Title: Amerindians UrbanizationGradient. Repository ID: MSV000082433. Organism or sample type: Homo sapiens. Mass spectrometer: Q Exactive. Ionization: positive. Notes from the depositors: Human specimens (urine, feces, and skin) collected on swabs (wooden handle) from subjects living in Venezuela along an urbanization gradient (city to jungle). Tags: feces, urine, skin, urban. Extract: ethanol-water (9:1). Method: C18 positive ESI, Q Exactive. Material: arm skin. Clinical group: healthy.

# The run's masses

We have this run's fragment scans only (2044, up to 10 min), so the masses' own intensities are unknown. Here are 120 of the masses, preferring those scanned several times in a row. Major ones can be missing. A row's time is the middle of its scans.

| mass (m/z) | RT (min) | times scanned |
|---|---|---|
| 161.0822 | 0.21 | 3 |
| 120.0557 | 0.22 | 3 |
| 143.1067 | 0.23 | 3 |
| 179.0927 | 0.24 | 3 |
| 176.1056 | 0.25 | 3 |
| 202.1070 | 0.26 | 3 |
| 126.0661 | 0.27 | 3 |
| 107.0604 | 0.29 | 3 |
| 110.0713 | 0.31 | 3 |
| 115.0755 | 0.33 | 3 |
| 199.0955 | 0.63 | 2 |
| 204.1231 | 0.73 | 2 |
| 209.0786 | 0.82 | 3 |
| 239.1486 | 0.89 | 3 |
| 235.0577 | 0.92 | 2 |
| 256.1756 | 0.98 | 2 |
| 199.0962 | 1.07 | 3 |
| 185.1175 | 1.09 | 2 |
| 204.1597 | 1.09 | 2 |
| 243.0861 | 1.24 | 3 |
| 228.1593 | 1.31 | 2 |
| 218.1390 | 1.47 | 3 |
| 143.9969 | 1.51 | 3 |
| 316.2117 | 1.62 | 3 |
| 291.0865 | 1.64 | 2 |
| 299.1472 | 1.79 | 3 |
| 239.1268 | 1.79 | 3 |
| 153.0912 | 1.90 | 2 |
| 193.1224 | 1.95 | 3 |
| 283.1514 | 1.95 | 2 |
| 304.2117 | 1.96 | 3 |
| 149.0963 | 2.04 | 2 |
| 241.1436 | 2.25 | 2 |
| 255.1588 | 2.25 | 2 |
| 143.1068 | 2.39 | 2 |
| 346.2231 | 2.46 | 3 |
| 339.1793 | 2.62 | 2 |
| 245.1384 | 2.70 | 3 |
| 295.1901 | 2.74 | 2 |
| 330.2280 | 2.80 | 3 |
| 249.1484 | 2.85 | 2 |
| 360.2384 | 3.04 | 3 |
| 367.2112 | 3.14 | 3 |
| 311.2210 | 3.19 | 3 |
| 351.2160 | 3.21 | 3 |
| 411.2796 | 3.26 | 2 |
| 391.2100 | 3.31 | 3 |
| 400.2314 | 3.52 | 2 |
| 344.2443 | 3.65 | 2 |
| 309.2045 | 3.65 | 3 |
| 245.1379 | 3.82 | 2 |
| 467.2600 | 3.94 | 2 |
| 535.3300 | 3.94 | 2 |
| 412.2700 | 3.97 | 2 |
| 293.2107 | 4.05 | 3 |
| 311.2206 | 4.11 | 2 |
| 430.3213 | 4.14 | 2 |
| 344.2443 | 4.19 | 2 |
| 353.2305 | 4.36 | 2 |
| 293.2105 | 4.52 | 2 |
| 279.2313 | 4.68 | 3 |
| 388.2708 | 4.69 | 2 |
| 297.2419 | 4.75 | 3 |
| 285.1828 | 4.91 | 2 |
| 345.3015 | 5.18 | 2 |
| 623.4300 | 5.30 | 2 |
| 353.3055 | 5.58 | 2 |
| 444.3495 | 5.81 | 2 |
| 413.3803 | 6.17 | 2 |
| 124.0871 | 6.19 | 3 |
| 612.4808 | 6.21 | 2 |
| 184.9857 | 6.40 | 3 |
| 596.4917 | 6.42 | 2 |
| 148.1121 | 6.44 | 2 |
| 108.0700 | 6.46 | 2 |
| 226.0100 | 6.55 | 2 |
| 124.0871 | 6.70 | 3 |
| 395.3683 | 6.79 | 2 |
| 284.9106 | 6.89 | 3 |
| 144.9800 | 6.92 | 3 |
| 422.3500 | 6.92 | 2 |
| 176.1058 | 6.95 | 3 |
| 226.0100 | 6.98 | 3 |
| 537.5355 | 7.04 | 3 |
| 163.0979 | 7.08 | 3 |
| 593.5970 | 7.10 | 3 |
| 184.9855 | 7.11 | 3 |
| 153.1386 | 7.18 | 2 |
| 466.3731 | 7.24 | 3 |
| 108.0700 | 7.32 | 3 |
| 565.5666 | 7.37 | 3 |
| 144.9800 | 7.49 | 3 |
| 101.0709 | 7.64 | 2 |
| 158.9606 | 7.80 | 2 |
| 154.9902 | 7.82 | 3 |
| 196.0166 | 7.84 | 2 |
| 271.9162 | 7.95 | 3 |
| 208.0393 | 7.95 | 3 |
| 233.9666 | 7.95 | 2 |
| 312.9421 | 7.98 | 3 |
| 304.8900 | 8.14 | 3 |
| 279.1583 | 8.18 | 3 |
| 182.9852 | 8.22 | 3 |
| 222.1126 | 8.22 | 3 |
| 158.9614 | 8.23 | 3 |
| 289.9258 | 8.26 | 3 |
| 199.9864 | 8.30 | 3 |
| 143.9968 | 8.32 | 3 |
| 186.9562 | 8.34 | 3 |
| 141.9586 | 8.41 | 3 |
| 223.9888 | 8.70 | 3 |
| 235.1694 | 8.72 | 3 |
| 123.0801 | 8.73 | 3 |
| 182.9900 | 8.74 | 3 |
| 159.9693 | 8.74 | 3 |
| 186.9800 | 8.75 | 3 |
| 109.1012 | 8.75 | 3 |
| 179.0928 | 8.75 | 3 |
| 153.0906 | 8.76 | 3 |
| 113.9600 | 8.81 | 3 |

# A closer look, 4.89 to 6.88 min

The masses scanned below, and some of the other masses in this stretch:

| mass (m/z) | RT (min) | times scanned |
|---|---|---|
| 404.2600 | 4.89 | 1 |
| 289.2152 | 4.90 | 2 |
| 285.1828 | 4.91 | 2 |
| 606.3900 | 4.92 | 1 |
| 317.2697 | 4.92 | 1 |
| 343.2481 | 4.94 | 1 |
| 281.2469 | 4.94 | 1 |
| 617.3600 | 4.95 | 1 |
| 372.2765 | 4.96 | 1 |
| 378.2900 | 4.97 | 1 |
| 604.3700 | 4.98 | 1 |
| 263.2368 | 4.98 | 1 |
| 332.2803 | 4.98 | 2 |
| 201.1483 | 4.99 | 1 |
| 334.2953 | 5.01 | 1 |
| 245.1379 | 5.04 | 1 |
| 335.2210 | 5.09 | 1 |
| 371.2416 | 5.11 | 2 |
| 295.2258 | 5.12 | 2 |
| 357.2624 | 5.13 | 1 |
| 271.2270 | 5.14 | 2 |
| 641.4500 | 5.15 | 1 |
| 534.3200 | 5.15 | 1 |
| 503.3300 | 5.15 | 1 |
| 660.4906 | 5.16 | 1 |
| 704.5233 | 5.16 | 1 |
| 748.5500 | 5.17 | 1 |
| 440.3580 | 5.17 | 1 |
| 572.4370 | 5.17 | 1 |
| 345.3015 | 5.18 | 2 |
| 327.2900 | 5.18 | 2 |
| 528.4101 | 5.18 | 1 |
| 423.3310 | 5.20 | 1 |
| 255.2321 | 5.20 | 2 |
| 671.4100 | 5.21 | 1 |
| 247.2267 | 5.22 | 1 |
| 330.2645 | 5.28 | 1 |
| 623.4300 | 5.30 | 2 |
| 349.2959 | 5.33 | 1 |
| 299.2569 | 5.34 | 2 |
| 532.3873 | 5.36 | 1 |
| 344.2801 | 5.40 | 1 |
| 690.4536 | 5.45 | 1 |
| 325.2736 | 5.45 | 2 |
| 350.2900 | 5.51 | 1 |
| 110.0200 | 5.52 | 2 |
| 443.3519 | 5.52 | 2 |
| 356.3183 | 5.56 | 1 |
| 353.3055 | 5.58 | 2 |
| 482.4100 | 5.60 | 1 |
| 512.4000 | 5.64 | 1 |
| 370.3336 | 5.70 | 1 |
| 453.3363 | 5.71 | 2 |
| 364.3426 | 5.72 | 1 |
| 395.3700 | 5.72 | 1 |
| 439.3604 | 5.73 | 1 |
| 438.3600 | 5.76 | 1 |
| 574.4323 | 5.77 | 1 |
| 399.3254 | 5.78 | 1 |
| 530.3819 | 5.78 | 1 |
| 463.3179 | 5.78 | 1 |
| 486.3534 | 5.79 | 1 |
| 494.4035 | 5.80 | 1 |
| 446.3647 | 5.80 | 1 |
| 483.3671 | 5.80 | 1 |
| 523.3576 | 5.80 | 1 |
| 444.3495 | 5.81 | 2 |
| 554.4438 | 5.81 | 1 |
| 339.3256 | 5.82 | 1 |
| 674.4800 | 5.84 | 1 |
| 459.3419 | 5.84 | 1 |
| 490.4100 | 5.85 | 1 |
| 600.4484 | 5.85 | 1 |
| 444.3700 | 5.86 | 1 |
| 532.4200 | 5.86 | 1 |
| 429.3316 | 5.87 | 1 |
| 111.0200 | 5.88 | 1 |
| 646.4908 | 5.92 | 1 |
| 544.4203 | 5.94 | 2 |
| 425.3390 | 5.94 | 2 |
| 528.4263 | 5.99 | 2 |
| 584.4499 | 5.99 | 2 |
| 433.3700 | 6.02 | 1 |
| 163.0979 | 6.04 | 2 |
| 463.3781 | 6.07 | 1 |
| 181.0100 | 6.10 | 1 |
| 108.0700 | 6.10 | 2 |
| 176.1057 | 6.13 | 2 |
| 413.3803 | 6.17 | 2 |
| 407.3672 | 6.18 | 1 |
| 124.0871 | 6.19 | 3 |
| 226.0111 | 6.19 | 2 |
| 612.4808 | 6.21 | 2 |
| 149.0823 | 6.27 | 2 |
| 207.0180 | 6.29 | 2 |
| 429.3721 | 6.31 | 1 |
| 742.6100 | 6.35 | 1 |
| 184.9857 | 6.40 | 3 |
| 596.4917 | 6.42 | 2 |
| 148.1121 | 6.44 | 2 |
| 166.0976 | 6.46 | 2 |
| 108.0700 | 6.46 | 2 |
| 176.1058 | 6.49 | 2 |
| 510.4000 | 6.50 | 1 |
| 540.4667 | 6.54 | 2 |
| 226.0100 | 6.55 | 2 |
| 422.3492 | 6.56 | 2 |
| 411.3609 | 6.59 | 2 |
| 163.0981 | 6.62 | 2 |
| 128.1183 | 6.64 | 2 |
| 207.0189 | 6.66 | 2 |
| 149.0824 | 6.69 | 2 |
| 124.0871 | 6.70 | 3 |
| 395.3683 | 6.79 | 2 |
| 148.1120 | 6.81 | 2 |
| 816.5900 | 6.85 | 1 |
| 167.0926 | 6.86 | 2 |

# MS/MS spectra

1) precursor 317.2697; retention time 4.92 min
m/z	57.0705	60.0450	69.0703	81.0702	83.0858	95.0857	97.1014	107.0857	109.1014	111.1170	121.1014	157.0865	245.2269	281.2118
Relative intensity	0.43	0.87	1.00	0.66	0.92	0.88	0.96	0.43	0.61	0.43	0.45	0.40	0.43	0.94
Likely 9,10-Dihydroxystearic acid, CCCCCCCCC(O)C(O)CCCCCCCC(=O)O or a close isomer (C18H36O4, [M+H]+). (p = 0.81). Likely class: Fatty Acyls.
Peak assignments:
- 245.2269: C18H29+
- 157.0865: C8H13O3+
- 111.1170: C8H15+
- 109.1014: C8H13+
- 107.0857: C8H11+
- 97.1014: C7H13+
- 95.0857: C7H11+
- 83.0858: C6H11+
- 81.0702: C6H9+
- 69.0703: C5H9+
- 57.0705: C4H9+

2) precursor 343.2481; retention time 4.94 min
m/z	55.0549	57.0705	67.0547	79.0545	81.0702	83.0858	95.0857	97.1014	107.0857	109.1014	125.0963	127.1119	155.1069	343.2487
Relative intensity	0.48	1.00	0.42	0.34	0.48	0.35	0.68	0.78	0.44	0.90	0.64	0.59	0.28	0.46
Composition C19H35O5+; not identified further. (p = 1.00).
Peak assignments:
- 343.2487: C19H35O5+ (precursor)
- 155.1069: C9H15O2+
- 127.1119: C8H15O+
- 109.1014: C8H13+
- 107.0857: C8H11+
- 97.1014: C7H13+
- 95.0857: C7H11+
- 83.0858: C6H11+
- 81.0702: C6H9+
- 79.0545: C6H7+
- 67.0547: C5H7+
- 57.0705: C4H9+
- 55.0549: C4H7+

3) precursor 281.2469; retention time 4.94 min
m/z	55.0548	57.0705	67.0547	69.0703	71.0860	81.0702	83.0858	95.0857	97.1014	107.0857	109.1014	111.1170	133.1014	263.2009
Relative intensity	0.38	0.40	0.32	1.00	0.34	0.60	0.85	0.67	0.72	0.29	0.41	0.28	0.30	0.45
Elutes with scan 1, and the two masses fit one molecule, C18H36O4, as [M+H]+ there and [M+H-2H2O]+ here. That would make the ion C18H33O2+.
Peak assignments:
- 111.1170: C8H15+
- 109.1014: C8H13+
- 107.0857: C8H11+
- 97.1014: C7H13+
- 95.0857: C7H11+
- 83.0858: C6H11+
- 81.0702: C6H9+
- 71.0860: C5H11+
- 69.0703: C5H9+
- 67.0547: C5H7+
- 57.0705: C4H9+
- 55.0548: C4H7+

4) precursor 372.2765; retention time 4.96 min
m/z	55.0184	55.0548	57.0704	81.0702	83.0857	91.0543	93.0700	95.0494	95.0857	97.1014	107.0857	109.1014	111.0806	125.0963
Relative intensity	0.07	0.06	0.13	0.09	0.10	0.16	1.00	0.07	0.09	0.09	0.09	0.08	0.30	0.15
Ion formula probably C20H38NO5+. (p = 0.86).
Peak assignments:
- 111.0806: C7H11O+
- 109.1014: C8H13+
- 107.0857: C8H11+
- 97.1014: C7H13+
- 95.0857: C7H11+
- 95.0494: C6H7O+
- 93.0700: C7H9+
- 91.0543: C7H7+
- 83.0857: C6H11+
- 81.0702: C6H9+
- 57.0704: C4H9+
- 55.0548: C4H7+
- 55.0184: C3H3O+

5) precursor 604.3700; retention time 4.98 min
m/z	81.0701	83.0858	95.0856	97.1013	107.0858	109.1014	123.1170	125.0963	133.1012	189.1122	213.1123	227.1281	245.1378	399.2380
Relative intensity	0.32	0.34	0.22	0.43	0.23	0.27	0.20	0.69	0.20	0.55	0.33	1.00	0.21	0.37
Likely formula C30H50O11 ([M+NH4]+, ion C30H54NO11+). (p = 0.98). Likely class: Glycerolipids.
Peak assignments:
- 399.2380: C21H35O7+
- 245.1378: C12H21O5+
- 227.1281: C12H19O4+
- 213.1123: C11H17O4+
- 189.1122: C9H17O4+
- 123.1170: C9H15+
- 109.1014: C8H13+
- 107.0858: C8H11+
- 97.1013: C7H13+
- 95.0856: C7H11+
- 83.0858: C6H11+
- 81.0701: C6H9+

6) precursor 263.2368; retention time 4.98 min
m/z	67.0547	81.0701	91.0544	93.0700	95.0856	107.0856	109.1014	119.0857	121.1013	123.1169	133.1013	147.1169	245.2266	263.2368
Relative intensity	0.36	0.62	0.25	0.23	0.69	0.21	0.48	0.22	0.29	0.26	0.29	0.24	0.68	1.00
Composition C18H31O+; not identified further. (p = 1.00). Likely class: Fatty Acyls.
Peak assignments:
- 263.2368: C18H31O+ (precursor)
- 245.2266: C18H29+ (H2O lost)
- 147.1169: C11H15+
- 123.1169: C9H15+
- 119.0857: C9H11+
- 109.1014: C8H13+
- 107.0856: C8H11+
- 95.0856: C7H11+
- 93.0700: C7H9+
- 91.0544: C7H7+
- 81.0701: C6H9+
- 67.0547: C5H7+

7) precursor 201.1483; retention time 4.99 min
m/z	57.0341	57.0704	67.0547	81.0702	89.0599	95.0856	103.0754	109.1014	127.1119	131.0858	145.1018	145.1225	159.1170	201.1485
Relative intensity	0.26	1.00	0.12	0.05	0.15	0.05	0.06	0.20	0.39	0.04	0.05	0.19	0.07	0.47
Composition C11H21O3+; not identified further. (p = 1.00).
Peak assignments:
- 201.1485: C11H21O3+ (precursor)
- 145.1225: C8H17O2+ (C3H4O lost)
- 131.0858: C10H11+
- 127.1119: C8H15O+ (C3H6O2 lost)
- 109.1014: C8H13+ (C3H8O3 lost)
- 103.0754: C5H11O2+ (C6H10O lost)
- 95.0856: C7H11+
- 81.0702: C6H9+
- 67.0547: C5H7+
- 57.0704: C4H9+
- 57.0341: C3H5O+

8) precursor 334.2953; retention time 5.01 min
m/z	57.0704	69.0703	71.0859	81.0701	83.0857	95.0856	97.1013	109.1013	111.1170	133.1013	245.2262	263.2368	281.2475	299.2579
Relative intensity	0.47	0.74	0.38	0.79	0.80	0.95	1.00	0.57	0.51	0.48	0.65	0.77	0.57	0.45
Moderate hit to 9,10-Dihydroxystearic acid, CCCCCCCCC(O)C(O)CCCCCCCC(=O)O; C18H36O4 as [M+NH4]+. The formula is firmer than the structure. Chain isomers are possible. Class: Fatty Acyls.
Peak assignments:
- 299.2579: C18H35O3+ (H2O + NH3 lost)
- 281.2475: C18H33O2+ (2 H2O + NH3 lost)
- 263.2368: C18H31O+
- 245.2262: C18H29+
- 109.1013: C8H13+
- 97.1013: C7H13+
- 95.0856: C7H11+
- 83.0857: C6H11+
- 81.0701: C6H9+
- 71.0859: C5H11+
- 69.0703: C5H9+
- 57.0704: C4H9+

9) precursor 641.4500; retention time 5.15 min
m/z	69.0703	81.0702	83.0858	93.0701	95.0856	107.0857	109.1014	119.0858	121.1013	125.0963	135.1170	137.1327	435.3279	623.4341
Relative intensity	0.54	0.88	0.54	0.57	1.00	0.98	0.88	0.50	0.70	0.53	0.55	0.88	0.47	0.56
Fragments with one fitting formula: 137.1327 C10H17+, 135.1170 C10H15+, 119.0858 C9H11+, 109.1014 C8H13+, 107.0857 C8H11+, 95.0856 C7H11+, 93.0701 C7H9+, 83.0858 C6H11+, 81.0702 C6H9+, 69.0703 C5H9+. Ranked ion formulas (unconfirmed): C32H65O12+, score 0.20. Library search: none.

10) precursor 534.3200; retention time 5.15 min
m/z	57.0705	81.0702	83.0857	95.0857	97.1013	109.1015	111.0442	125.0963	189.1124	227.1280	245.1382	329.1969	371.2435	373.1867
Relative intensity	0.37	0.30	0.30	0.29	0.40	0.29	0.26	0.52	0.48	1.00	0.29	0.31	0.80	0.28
Fragments with one fitting formula: 109.1015 C8H13+, 97.1013 C7H13+, 95.0857 C7H11+, 83.0857 C6H11+, 81.0702 C6H9+, 57.0705 C4H9+. Ranked ion formulas (unconfirmed): C26H49NO8P+, score 0.38. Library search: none.

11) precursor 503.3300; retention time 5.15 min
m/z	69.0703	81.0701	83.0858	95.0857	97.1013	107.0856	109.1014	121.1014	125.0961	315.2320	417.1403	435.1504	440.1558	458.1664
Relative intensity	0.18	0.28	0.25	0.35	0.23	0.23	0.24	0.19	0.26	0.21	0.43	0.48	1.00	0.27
Fragments with one fitting formula: 109.1014 C8H13+, 107.0856 C8H11+, 97.1013 C7H13+, 95.0857 C7H11+, 83.0858 C6H11+, 81.0701 C6H9+, 69.0703 C5H9+. No formula scored well. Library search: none.

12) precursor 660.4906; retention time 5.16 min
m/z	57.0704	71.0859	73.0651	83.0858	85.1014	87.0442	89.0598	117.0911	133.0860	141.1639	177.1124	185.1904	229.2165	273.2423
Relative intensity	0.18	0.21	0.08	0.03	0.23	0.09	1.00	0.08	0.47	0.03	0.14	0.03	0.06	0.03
Tentatively CCCCCCCCCCOCCOCCOCCOCCOCCOCCOCCOCCOCCOCCOCCO or a related isomer (C32H66O12, [M+NH4]+). (p = 0.61). Likely class: Organooxygen compounds.
Peak assignments:
- 229.2165: C14H29O2+
- 177.1124: C8H17O4+
- 117.0911: C6H13O2+
- 89.0598: C4H9O2+
- 87.0442: C4H7O2+
- 85.1014: C6H13+
- 73.0651: C4H9O+
- 71.0859: C5H11+
- 57.0704: C4H9+

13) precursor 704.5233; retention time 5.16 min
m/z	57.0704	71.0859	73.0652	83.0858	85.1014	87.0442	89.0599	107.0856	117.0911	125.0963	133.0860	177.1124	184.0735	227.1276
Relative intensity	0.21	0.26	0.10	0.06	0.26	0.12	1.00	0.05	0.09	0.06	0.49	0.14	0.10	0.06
Ion formula probably C36H75NNaO10+. This ion alone may not settle the call. (p = 0.64).
Peak assignments:
- 227.1276: C12H19O4+
- 117.0911: C6H13O2+
- 107.0856: C8H11+
- 87.0442: C4H7O2+
- 85.1014: C6H13+
- 83.0858: C6H11+
- 73.0652: C4H9O+
- 71.0859: C5H11+
- 57.0704: C4H9+

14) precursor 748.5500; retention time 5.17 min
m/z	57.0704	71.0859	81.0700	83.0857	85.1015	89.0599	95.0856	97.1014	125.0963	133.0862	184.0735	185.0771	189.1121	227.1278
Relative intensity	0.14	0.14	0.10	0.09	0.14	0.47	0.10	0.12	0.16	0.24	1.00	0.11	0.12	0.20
Ion formula probably C40H79NO9P+. This ion alone may not settle the call. (p = 0.59).
Peak assignments:
- 227.1278: C12H19O4+
- 189.1121: C9H17O4+
- 184.0735: C5H15NO4P+
- 97.1014: C7H13+
- 95.0856: C7H11+
- 85.1015: C6H13+
- 83.0857: C6H11+
- 81.0700: C6H9+
- 71.0859: C5H11+
- 57.0704: C4H9+

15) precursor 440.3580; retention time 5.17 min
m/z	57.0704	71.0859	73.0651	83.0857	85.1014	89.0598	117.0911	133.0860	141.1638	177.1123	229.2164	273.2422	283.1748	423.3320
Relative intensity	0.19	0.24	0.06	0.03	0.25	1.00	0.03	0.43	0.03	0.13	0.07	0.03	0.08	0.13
Tentatively CCCCCCCCCCOCCOCCOCCOCCOCCOCCO or a related isomer (C22H46O7, [M+NH4]+). (p = 0.64). Likely class: Organooxygen compounds.
Peak assignments:
- 423.3320: C22H47O7+ (NH3 lost)
- 283.1748: C12H27O7+
- 229.2164: C14H29O2+
- 177.1123: C8H17O4+
- 89.0598: C4H9O2+
- 85.1014: C6H13+
- 73.0651: C4H9O+
- 71.0859: C5H11+
- 57.0704: C4H9+

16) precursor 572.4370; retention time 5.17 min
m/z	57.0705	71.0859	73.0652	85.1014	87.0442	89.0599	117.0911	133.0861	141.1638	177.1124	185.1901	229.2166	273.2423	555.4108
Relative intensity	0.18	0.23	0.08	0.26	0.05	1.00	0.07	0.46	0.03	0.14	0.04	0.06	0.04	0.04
Tentatively CCCCCCCCCCOCCOCCOCCOCCOCCOCCOCCOCCOCCO or a related isomer (C28H58O10, [M+NH4]+). (p = 0.54). Likely class: Organooxygen compounds.
Peak assignments:
- 229.2166: C14H29O2+
- 177.1124: C8H17O4+
- 117.0911: C6H13O2+
- 89.0599: C4H9O2+
- 87.0442: C4H7O2+
- 85.1014: C6H13+
- 73.0652: C4H9O+
- 71.0859: C5H11+
- 57.0705: C4H9+

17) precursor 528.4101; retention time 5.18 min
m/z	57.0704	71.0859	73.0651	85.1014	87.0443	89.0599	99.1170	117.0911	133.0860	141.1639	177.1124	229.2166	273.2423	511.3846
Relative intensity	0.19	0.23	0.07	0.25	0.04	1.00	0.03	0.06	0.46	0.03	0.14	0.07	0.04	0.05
Likely CCCCCCCCCCOCCOCCOCCOCCOCCOCCOCCOCCO or a close isomer (C26H54O9, [M+NH4]+). (p = 0.71). Likely class: Organooxygen compounds.
Peak assignments:
- 511.3846: C26H55O9+ (NH3 lost)
- 229.2166: C14H29O2+
- 177.1124: C8H17O4+
- 117.0911: C6H13O2+
- 89.0599: C4H9O2+
- 87.0443: C4H7O2+
- 85.1014: C6H13+
- 73.0651: C4H9O+
- 71.0859: C5H11+
- 57.0704: C4H9+

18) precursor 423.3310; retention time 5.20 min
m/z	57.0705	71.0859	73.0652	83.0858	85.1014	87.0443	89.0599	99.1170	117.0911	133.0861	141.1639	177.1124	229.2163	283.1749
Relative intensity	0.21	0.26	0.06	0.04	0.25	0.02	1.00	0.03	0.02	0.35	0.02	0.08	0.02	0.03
Appears at about the same time as scan 15, and together they fit one molecule, C22H46O7, as [M+NH4]+ there and [M+H]+ here. Tentatively CCCCCCCCCCOCCOCCOCCOCCOCCOCCO or a related isomer (C22H46O7, [M+H]+). (p = 0.60). Likely class: Organooxygen compounds.
Peak assignments:
- 177.1124: C8H17O4+
- 89.0599: C4H9O2+
- 85.1014: C6H13+
- 73.0652: C4H9O+
- 71.0859: C5H11+
- 57.0705: C4H9+

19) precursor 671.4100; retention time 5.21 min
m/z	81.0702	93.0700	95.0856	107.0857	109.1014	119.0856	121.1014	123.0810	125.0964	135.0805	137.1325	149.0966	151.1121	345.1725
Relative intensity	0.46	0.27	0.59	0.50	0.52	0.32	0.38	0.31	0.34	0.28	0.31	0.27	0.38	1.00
Fragments with one fitting formula: 149.0966 C10H13O+, 137.1325 C10H17+, 119.0856 C9H11+, 109.1014 C8H13+, 107.0857 C8H11+, 95.0856 C7H11+, 93.0700 C7H9+, 81.0702 C6H9+. No formula scored well. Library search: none.

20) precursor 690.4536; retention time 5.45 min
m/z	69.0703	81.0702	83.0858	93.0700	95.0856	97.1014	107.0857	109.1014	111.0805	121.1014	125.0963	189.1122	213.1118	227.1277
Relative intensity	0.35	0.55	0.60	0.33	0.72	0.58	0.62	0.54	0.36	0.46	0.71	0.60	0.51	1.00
Fragments with one fitting formula: 109.1014 C8H13+, 107.0857 C8H11+, 97.1014 C7H13+, 95.0856 C7H11+, 93.0700 C7H9+, 83.0858 C6H11+, 81.0702 C6H9+, 69.0703 C5H9+. Ranked ion formulas (unconfirmed): C39H64NO9+, score 0.11. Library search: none.

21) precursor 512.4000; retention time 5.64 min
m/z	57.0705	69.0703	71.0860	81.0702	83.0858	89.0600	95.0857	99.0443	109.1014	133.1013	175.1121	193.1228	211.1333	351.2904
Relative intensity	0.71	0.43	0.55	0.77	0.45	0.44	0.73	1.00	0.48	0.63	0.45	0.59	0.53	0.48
Fragments with one fitting formula: 109.1014 C8H13+, 95.0857 C7H11+, 89.0600 C4H9O2+, 83.0858 C6H11+, 81.0702 C6H9+, 71.0860 C5H11+, 69.0703 C5H9+, 57.0705 C4H9+. Possible markers: 89.0600 (polyethylene glycol unit). No formula scored well. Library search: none.

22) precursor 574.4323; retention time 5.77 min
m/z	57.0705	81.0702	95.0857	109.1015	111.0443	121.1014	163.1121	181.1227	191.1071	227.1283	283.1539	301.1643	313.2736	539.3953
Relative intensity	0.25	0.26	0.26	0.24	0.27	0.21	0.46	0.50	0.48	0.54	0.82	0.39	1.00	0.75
Ion formula probably C31H60NO8+.
Peak assignments:
- 539.3953: C31H55O7+ (H2O + NH3 lost)
- 313.2736: C19H37O3+
- 301.1643: C15H25O6+
- 283.1539: C15H23O5+
- 227.1283: C12H19O4+
- 191.1071: C12H15O2+
- 181.1227: C11H17O2+
- 163.1121: C11H15O+
- 111.0443: C6H7O2+
- 109.1015: C8H13+
- 95.0857: C7H11+
- 81.0702: C6H9+
- 57.0705: C4H9+

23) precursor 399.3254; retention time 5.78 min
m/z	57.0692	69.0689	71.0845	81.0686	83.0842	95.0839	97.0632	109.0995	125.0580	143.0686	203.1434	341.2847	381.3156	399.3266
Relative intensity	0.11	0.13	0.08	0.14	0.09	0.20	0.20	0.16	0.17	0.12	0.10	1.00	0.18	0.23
Ion formula probably C27H43O2+. This scan alone may not settle the call. (p = 0.89).
Peak assignments:
- 399.3266: C27H43O2+ (precursor)
- 381.3156: C27H41O+ (H2O lost)
- 341.2847: C24H37O+ (C3H6O lost)
- 203.1434: C14H19O+
- 57.0692: C4H9+

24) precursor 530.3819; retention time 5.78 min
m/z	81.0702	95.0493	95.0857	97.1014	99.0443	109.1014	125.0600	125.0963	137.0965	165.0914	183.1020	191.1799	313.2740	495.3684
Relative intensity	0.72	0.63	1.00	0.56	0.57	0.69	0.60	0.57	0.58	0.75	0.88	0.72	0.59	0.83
Composition C32H52NO5+; not identified further. This scan alone may not settle the call. (p = 0.92).
Peak assignments:
- 495.3684: C32H49NO3+•
- 313.2740: C19H37O3+
- 191.1799: C14H23+
- 183.1020: C10H15O3+
- 165.0914: C10H13O2+
- 137.0965: C9H13O+
- 125.0600: C7H9O2+
- 109.1014: C8H13+
- 99.0443: C5H7O2+
- 97.1014: C7H13+
- 95.0857: C7H11+
- 95.0493: C6H7O+
- 81.0702: C6H9+

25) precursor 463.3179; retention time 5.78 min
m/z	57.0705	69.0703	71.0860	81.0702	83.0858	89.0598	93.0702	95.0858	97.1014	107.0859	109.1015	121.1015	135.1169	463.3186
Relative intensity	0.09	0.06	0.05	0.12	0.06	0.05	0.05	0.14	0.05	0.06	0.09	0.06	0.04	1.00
Ion formula probably C29H44NaO3+. This ion alone may not settle the call. (p = 0.84).
Peak assignments:
- 463.3186: C29H44NaO3+ (precursor)
- 135.1169: C10H15+
- 109.1015: C8H13+
- 107.0859: C8H11+
- 97.1014: C7H13+
- 95.0858: C7H11+
- 93.0702: C7H9+
- 83.0858: C6H11+
- 81.0702: C6H9+
- 71.0860: C5H11+
- 69.0703: C5H9+
- 57.0705: C4H9+

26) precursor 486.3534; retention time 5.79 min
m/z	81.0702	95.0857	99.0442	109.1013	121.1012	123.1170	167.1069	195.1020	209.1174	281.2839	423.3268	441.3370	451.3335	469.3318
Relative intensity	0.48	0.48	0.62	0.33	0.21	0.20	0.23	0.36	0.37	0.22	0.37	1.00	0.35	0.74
Fragments with one fitting formula: 123.1170 C9H15+, 109.1013 C8H13+, 95.0857 C7H11+, 81.0702 C6H9+. No formula scored well. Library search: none.

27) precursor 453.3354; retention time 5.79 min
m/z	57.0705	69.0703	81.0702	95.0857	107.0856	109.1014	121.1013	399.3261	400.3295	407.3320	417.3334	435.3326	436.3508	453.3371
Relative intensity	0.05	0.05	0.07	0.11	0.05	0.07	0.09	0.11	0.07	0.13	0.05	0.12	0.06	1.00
Ion formula probably C30H45O3+. (p = 0.84).
Peak assignments:
- 453.3371: C30H45O3+ (precursor)
- 407.3320: C29H43O+ (CH2O2 lost)
- 399.3261: C27H43O2+ (C3H2O lost)
- 109.1014: C8H13+
- 107.0856: C8H11+
- 95.0857: C7H11+
- 81.0702: C6H9+
- 69.0703: C5H9+
- 57.0705: C4H9+

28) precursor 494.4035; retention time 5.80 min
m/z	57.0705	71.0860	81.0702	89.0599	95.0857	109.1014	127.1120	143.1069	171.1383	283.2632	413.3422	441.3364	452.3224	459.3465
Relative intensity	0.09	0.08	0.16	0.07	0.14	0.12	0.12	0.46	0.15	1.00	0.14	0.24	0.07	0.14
Ion formula probably C26H56NO7+. Much of the strong signal is not assigned to this ion.

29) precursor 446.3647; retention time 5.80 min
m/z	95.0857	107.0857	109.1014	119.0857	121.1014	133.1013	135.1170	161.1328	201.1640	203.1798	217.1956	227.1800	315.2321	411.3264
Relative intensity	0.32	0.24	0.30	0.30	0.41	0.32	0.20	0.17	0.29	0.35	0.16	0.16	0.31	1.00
Losses from the precursor: H2O + NH3 to 411.3264. Fragments with one fitting formula: 161.1328 C12H17+, 135.1170 C10H15+, 119.0857 C9H11+, 109.1014 C8H13+, 107.0857 C8H11+, 95.0857 C7H11+. Ranked ion formulas (unconfirmed): C28H48NO3+, score 0.50. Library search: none.

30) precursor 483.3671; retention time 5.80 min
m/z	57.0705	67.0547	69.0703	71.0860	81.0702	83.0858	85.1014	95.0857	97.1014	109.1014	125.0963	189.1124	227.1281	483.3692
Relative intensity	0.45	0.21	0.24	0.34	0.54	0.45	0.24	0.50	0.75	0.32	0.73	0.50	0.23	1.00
Ion formula probably C28H51O6+. Possibly formed in the source. (p = 0.87).
Peak assignments:
- 483.3692: C28H51O6+ (precursor)
- 227.1281: C12H19O4+
- 189.1124: C9H17O4+
- 109.1014: C8H13+
- 97.1014: C7H13+
- 95.0857: C7H11+
- 85.1014: C6H13+
- 83.0858: C6H11+
- 81.0702: C6H9+
- 71.0860: C5H11+
- 69.0703: C5H9+
- 67.0547: C5H7+
- 57.0705: C4H9+

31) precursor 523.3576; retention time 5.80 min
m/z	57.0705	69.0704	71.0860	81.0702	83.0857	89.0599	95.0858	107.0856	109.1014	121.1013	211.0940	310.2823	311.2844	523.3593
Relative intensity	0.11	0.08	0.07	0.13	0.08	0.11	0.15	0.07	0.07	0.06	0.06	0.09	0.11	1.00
Ion formula probably C28H52NaO7+. This scan alone may not settle the call. (p = 0.55).
Peak assignments:
- 523.3593: C28H52NaO7+ (precursor)
- 211.0940: C9H16NaO4+
- 109.1014: C8H13+
- 107.0856: C8H11+
- 95.0858: C7H11+
- 83.0857: C6H11+
- 81.0702: C6H9+
- 71.0860: C5H11+
- 69.0704: C5H9+
- 57.0705: C4H9+

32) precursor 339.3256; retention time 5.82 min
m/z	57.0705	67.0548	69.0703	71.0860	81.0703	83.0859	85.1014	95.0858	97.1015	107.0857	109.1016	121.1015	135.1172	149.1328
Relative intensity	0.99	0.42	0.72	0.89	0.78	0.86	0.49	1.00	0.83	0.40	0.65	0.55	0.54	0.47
Likely formula C22H44O3 ([M+H-H2O]+, ion C22H43O2+). (p = 0.83). Likely class: Fatty Acyls.
Peak assignments:
- 149.1328: C11H17+
- 135.1172: C10H15+
- 109.1016: C8H13+
- 107.0857: C8H11+
- 97.1015: C7H13+
- 95.0858: C7H11+
- 85.1014: C6H13+
- 83.0859: C6H11+
- 81.0703: C6H9+
- 71.0860: C5H11+
- 69.0703: C5H9+
- 67.0548: C5H7+
- 57.0705: C4H9+

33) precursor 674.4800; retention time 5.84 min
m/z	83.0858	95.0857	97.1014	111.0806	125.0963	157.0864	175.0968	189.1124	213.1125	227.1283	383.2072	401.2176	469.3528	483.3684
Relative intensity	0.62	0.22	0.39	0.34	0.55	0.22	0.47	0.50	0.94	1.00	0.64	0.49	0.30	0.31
Ion formula probably C36H68NO10+.
Peak assignments:
- 483.3684: C28H51O6+
- 469.3528: C27H49O6+
- 401.2176: C20H33O8+
- 227.1283: C12H19O4+
- 213.1125: C11H17O4+
- 189.1124: C9H17O4+
- 175.0968: C8H15O4+
- 157.0864: C8H13O3+
- 111.0806: C7H11O+
- 97.1014: C7H13+
- 95.0857: C7H11+
- 83.0858: C6H11+

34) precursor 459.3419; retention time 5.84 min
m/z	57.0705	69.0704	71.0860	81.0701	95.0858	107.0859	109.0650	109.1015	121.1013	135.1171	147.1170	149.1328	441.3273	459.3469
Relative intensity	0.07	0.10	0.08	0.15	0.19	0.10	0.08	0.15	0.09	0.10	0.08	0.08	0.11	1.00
Ranked ion formulas (unconfirmed): C24H47N2O6+, score 0.66; C28H47N2OS+, score 0.09. Top candidate: [M+H]+ of C24H46N2O6. Under C24H47N2O6+: fragments: 149.1328 C11H17+, 147.1170 C11H15+, 135.1171 C10H15+, 109.1015 C8H13+, 109.0650 C7H9O+, 107.0859 C8H11+, 95.0858 C7H11+, 81.0701 C6H9+, 71.0860 C5H11+, 69.0704 C5H9+, 57.0705 C4H9+. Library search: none.

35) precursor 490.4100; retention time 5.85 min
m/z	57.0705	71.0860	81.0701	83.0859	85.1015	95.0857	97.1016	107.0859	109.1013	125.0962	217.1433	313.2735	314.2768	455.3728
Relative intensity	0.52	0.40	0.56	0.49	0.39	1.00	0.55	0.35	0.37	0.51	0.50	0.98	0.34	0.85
Ion formula probably C27H56NO6+.
Peak assignments:
- 455.3728: C27H51O5+ (H2O + NH3 lost)
- 313.2735: C19H37O3+
- 217.1433: C11H21O4+
- 109.1013: C8H13+
- 107.0859: C8H11+
- 97.1016: C7H13+
- 95.0857: C7H11+
- 85.1015: C6H13+
- 83.0859: C6H11+
- 81.0701: C6H9+
- 71.0860: C5H11+
- 57.0705: C4H9+

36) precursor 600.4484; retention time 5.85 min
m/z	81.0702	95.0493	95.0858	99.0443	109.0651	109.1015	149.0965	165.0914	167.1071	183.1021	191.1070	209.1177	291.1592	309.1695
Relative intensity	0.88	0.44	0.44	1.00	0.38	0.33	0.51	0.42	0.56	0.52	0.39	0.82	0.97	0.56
Likely formula C33H58O8 ([M+NH4]+, ion C33H62NO8+). This scan alone may not settle the call. (p = 0.90).
Peak assignments:
- 309.1695: C17H25O5+
- 291.1592: C17H23O4+
- 209.1177: C12H17O3+
- 191.1070: C12H15O2+
- 183.1021: C10H15O3+
- 167.1071: C10H15O2+
- 165.0914: C10H13O2+
- 149.0965: C10H13O+
- 109.1015: C8H13+
- 109.0651: C7H9O+
- 99.0443: C5H7O2+
- 95.0858: C7H11+
- 95.0493: C6H7O+
- 81.0702: C6H9+

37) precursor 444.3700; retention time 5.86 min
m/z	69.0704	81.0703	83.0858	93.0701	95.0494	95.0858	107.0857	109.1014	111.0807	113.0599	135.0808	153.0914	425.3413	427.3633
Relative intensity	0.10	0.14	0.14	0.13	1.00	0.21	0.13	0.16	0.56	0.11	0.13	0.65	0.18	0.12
Ion formula probably C25H50NO5+. (p = 0.69).
Peak assignments:
- 153.0914: C9H13O2+
- 113.0599: C6H9O2+
- 111.0807: C7H11O+
- 109.1014: C8H13+
- 107.0857: C8H11+
- 95.0858: C7H11+
- 95.0494: C6H7O+
- 93.0701: C7H9+
- 83.0858: C6H11+
- 81.0703: C6H9+
- 69.0704: C5H9+

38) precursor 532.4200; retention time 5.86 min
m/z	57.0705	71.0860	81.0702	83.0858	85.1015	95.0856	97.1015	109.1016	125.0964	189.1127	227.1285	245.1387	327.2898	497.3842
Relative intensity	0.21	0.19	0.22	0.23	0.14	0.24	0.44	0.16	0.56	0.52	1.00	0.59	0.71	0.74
Ion formula probably C29H58NO7+.
Peak assignments:
- 497.3842: C29H53O6+ (H2O + NH3 lost)
- 327.2898: C20H39O3+
- 245.1387: C12H21O5+
- 227.1285: C12H19O4+
- 189.1127: C9H17O4+
- 109.1016: C8H13+
- 97.1015: C7H13+
- 95.0856: C7H11+
- 85.1015: C6H13+
- 83.0858: C6H11+
- 81.0702: C6H9+
- 71.0860: C5H11+
- 57.0705: C4H9+

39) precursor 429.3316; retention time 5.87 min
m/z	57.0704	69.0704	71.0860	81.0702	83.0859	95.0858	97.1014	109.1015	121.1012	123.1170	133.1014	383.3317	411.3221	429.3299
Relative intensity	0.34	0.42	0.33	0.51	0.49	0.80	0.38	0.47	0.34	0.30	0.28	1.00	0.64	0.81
Losses from the precursor: H2O to 411.3221. Fragments with one fitting formula: 123.1170 C9H15+, 109.1015 C8H13+, 97.1014 C7H13+, 95.0858 C7H11+, 83.0859 C6H11+, 81.0702 C6H9+, 71.0860 C5H11+, 69.0704 C5H9+, 57.0704 C4H9+. No formula scored well. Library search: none.

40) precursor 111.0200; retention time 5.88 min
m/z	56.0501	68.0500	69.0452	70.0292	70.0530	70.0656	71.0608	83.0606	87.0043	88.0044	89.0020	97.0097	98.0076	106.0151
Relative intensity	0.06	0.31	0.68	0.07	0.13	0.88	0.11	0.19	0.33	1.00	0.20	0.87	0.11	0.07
No formula scored well. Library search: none.

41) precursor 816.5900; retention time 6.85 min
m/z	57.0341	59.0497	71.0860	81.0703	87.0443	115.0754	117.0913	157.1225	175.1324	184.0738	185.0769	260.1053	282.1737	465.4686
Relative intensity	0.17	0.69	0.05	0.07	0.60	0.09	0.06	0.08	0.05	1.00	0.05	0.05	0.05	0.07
Ion formula probably C46H84NNaO7P+. (p = 0.84). Likely class: Glycerophospholipids. This ion alone may not settle the call.
Peak assignments:
- 465.4686: C31H61O2+
- 175.1324: C9H19O3+
- 157.1225: C9H17O2+
- 117.0913: C6H13O2+
- 115.0754: C6H11O2+
- 87.0443: C4H7O2+
- 81.0703: C6H9+
- 71.0860: C5H11+
- 59.0497: C3H7O+
- 57.0341: C3H5O+

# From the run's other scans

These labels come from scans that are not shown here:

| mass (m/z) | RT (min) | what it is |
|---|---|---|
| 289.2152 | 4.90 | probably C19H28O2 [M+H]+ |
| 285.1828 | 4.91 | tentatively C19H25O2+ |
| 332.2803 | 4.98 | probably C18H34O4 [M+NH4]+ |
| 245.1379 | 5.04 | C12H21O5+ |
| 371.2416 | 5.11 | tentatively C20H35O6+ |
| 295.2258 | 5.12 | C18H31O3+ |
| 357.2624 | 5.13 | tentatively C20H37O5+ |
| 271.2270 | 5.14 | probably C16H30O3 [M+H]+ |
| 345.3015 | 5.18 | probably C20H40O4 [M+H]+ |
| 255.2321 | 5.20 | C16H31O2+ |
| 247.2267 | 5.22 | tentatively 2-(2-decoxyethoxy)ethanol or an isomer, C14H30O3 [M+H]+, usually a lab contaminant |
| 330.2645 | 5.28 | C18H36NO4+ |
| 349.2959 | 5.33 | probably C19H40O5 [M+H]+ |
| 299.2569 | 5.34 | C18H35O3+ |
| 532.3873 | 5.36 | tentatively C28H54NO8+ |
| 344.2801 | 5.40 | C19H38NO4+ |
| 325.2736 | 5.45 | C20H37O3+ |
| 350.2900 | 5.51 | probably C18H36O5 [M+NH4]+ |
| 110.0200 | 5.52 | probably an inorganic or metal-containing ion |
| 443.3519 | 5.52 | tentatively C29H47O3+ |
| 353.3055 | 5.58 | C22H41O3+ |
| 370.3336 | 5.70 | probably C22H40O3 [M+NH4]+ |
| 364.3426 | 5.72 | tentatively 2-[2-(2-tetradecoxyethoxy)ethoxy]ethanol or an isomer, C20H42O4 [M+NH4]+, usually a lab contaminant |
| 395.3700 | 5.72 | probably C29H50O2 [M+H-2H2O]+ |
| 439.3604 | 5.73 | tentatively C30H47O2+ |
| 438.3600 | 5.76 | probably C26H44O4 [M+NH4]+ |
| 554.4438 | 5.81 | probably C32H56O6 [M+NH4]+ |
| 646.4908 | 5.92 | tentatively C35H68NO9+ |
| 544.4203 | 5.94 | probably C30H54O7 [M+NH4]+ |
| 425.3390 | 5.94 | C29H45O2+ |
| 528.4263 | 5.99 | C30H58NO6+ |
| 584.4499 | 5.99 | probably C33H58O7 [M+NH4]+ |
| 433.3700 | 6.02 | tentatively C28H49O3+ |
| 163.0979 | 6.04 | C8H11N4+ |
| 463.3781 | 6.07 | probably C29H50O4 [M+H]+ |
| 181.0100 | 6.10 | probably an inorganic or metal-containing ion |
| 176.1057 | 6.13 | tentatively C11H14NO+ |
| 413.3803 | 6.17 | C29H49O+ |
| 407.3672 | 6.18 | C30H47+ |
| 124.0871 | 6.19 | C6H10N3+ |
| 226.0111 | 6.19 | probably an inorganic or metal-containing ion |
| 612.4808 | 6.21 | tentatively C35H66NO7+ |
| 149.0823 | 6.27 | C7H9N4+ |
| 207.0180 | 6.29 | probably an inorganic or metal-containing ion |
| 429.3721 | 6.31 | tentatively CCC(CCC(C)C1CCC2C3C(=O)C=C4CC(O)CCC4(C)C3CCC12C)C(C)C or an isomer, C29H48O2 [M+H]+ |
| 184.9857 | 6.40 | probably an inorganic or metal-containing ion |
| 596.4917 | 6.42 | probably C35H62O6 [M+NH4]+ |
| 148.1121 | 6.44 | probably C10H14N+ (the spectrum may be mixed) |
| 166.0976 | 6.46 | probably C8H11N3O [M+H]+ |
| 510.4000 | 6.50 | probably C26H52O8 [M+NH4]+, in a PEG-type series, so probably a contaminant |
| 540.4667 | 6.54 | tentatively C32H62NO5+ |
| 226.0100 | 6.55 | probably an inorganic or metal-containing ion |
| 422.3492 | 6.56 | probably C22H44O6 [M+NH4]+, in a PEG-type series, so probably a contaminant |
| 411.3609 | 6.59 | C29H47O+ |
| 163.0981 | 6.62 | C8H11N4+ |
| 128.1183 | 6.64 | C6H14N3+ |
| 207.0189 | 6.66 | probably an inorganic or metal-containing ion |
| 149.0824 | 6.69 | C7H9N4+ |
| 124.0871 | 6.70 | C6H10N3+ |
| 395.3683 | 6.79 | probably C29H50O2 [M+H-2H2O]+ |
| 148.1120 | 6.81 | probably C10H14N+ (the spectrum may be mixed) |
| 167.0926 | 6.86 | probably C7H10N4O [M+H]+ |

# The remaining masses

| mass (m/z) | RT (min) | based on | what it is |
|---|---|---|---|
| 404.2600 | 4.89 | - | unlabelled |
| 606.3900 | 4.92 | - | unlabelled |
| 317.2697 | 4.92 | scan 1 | likely 9,10-Dihydroxystearic acid or an isomer, C18H36O4 [M+H]+ |
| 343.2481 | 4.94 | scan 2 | C19H35O5+ |
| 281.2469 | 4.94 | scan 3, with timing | probably [M+H-2H2O]+ of the molecule that gives 317.2697 (likely 9,10-Dihydroxystearic acid or an isomer) |
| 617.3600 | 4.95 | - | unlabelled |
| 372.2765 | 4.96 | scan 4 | tentatively C20H38NO5+ |
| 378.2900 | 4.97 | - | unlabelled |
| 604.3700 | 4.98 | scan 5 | probably C30H50O11 [M+NH4]+ |
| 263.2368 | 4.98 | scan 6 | C18H31O+ |
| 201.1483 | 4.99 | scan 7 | C11H21O3+ |
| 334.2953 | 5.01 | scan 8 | tentatively 9,10-Dihydroxystearic acid or an isomer, C18H36O4 [M+NH4]+ |
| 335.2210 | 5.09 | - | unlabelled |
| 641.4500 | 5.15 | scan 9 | unlabelled |
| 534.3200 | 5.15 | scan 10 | unlabelled |
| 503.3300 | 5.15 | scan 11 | unlabelled |
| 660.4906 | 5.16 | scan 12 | tentatively CCCCCCCCCCOCCOCCOCCOCCOCCOCCOCCOCCOCCOCCOCCO or an isomer, C32H66O12 [M+NH4]+, usually a lab contaminant |
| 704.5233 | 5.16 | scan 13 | tentatively C36H75NNaO10+ |
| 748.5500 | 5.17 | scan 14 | tentatively C40H79NO9P+ |
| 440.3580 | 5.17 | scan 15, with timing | probably [M+NH4]+ of the molecule that gives 423.3310 (tentatively CCCCCCCCCCOCCOCCOCCOCCOCCOCCO or an isomer), usually a lab contaminant |
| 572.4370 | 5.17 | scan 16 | tentatively CCCCCCCCCCOCCOCCOCCOCCOCCOCCOCCOCCOCCO or an isomer, C28H58O10 [M+NH4]+, usually a lab contaminant |
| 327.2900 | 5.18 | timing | probably [M+H-H2O]+ of the molecule that gives 345.3015 (C20H40O4) |
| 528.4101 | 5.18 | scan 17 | likely CCCCCCCCCCOCCOCCOCCOCCOCCOCCOCCOCCO or an isomer, C26H54O9 [M+NH4]+, usually a lab contaminant |
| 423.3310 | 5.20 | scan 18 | tentatively CCCCCCCCCCOCCOCCOCCOCCOCCOCCO or an isomer, C22H46O7 [M+H]+, usually a lab contaminant |
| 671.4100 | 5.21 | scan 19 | unlabelled |
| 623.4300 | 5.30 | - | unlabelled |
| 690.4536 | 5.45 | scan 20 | unlabelled |
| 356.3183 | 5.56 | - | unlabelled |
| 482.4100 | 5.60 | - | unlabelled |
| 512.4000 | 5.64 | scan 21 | unlabelled |
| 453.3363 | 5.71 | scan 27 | tentatively C30H45O3+ |
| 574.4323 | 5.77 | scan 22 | tentatively C31H60NO8+ |
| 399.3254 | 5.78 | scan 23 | tentatively C27H43O2+ |
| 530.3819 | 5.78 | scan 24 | probably C32H52NO5+ |
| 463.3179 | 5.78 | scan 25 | tentatively C29H44NaO3+ |
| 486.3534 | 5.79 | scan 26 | unlabelled |
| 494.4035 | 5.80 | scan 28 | tentatively C26H56NO7+ (the spectrum may be mixed) |
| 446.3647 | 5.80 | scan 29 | unlabelled |
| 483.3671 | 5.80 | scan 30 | tentatively C28H51O6+ |
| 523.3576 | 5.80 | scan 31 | tentatively C28H52NaO7+ |
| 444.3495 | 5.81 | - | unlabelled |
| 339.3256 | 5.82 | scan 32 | probably C22H44O3 [M+H-H2O]+ |
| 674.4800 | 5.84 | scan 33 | tentatively C36H68NO10+ |
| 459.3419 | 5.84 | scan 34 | unlabelled |
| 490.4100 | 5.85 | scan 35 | tentatively C27H56NO6+ |
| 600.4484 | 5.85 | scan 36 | probably C33H58O8 [M+NH4]+ |
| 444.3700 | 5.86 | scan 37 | tentatively C25H50NO5+ |
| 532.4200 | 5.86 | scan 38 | tentatively C29H58NO7+ |
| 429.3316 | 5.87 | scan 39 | unlabelled |
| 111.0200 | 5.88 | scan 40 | unlabelled |
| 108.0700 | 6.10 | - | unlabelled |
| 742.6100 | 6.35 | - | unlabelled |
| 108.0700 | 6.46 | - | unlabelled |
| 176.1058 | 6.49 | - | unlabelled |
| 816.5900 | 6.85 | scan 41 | tentatively C46H84NNaO7P+ |

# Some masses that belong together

- At 4.92 min, 2 masses probably come from one molecule, likely 9,10-Dihydroxystearic acid or an isomer (C18H36O4): 317.2697 [M+H]+ and 281.2469 [M+H-2H2O]+.
- At 5.18 min, 2 masses probably come from one molecule, C20H40O4: 345.3015 [M+H]+ and 327.2900 [M+H-H2O]+.
- At 5.20 min, 2 masses probably come from one molecule, tentatively CCCCCCCCCCOCCOCCOCCOCCOCCOCCO or an isomer (C22H46O7), usually a lab contaminant: 423.3310 [M+H]+ and 440.3580 [M+NH4]+.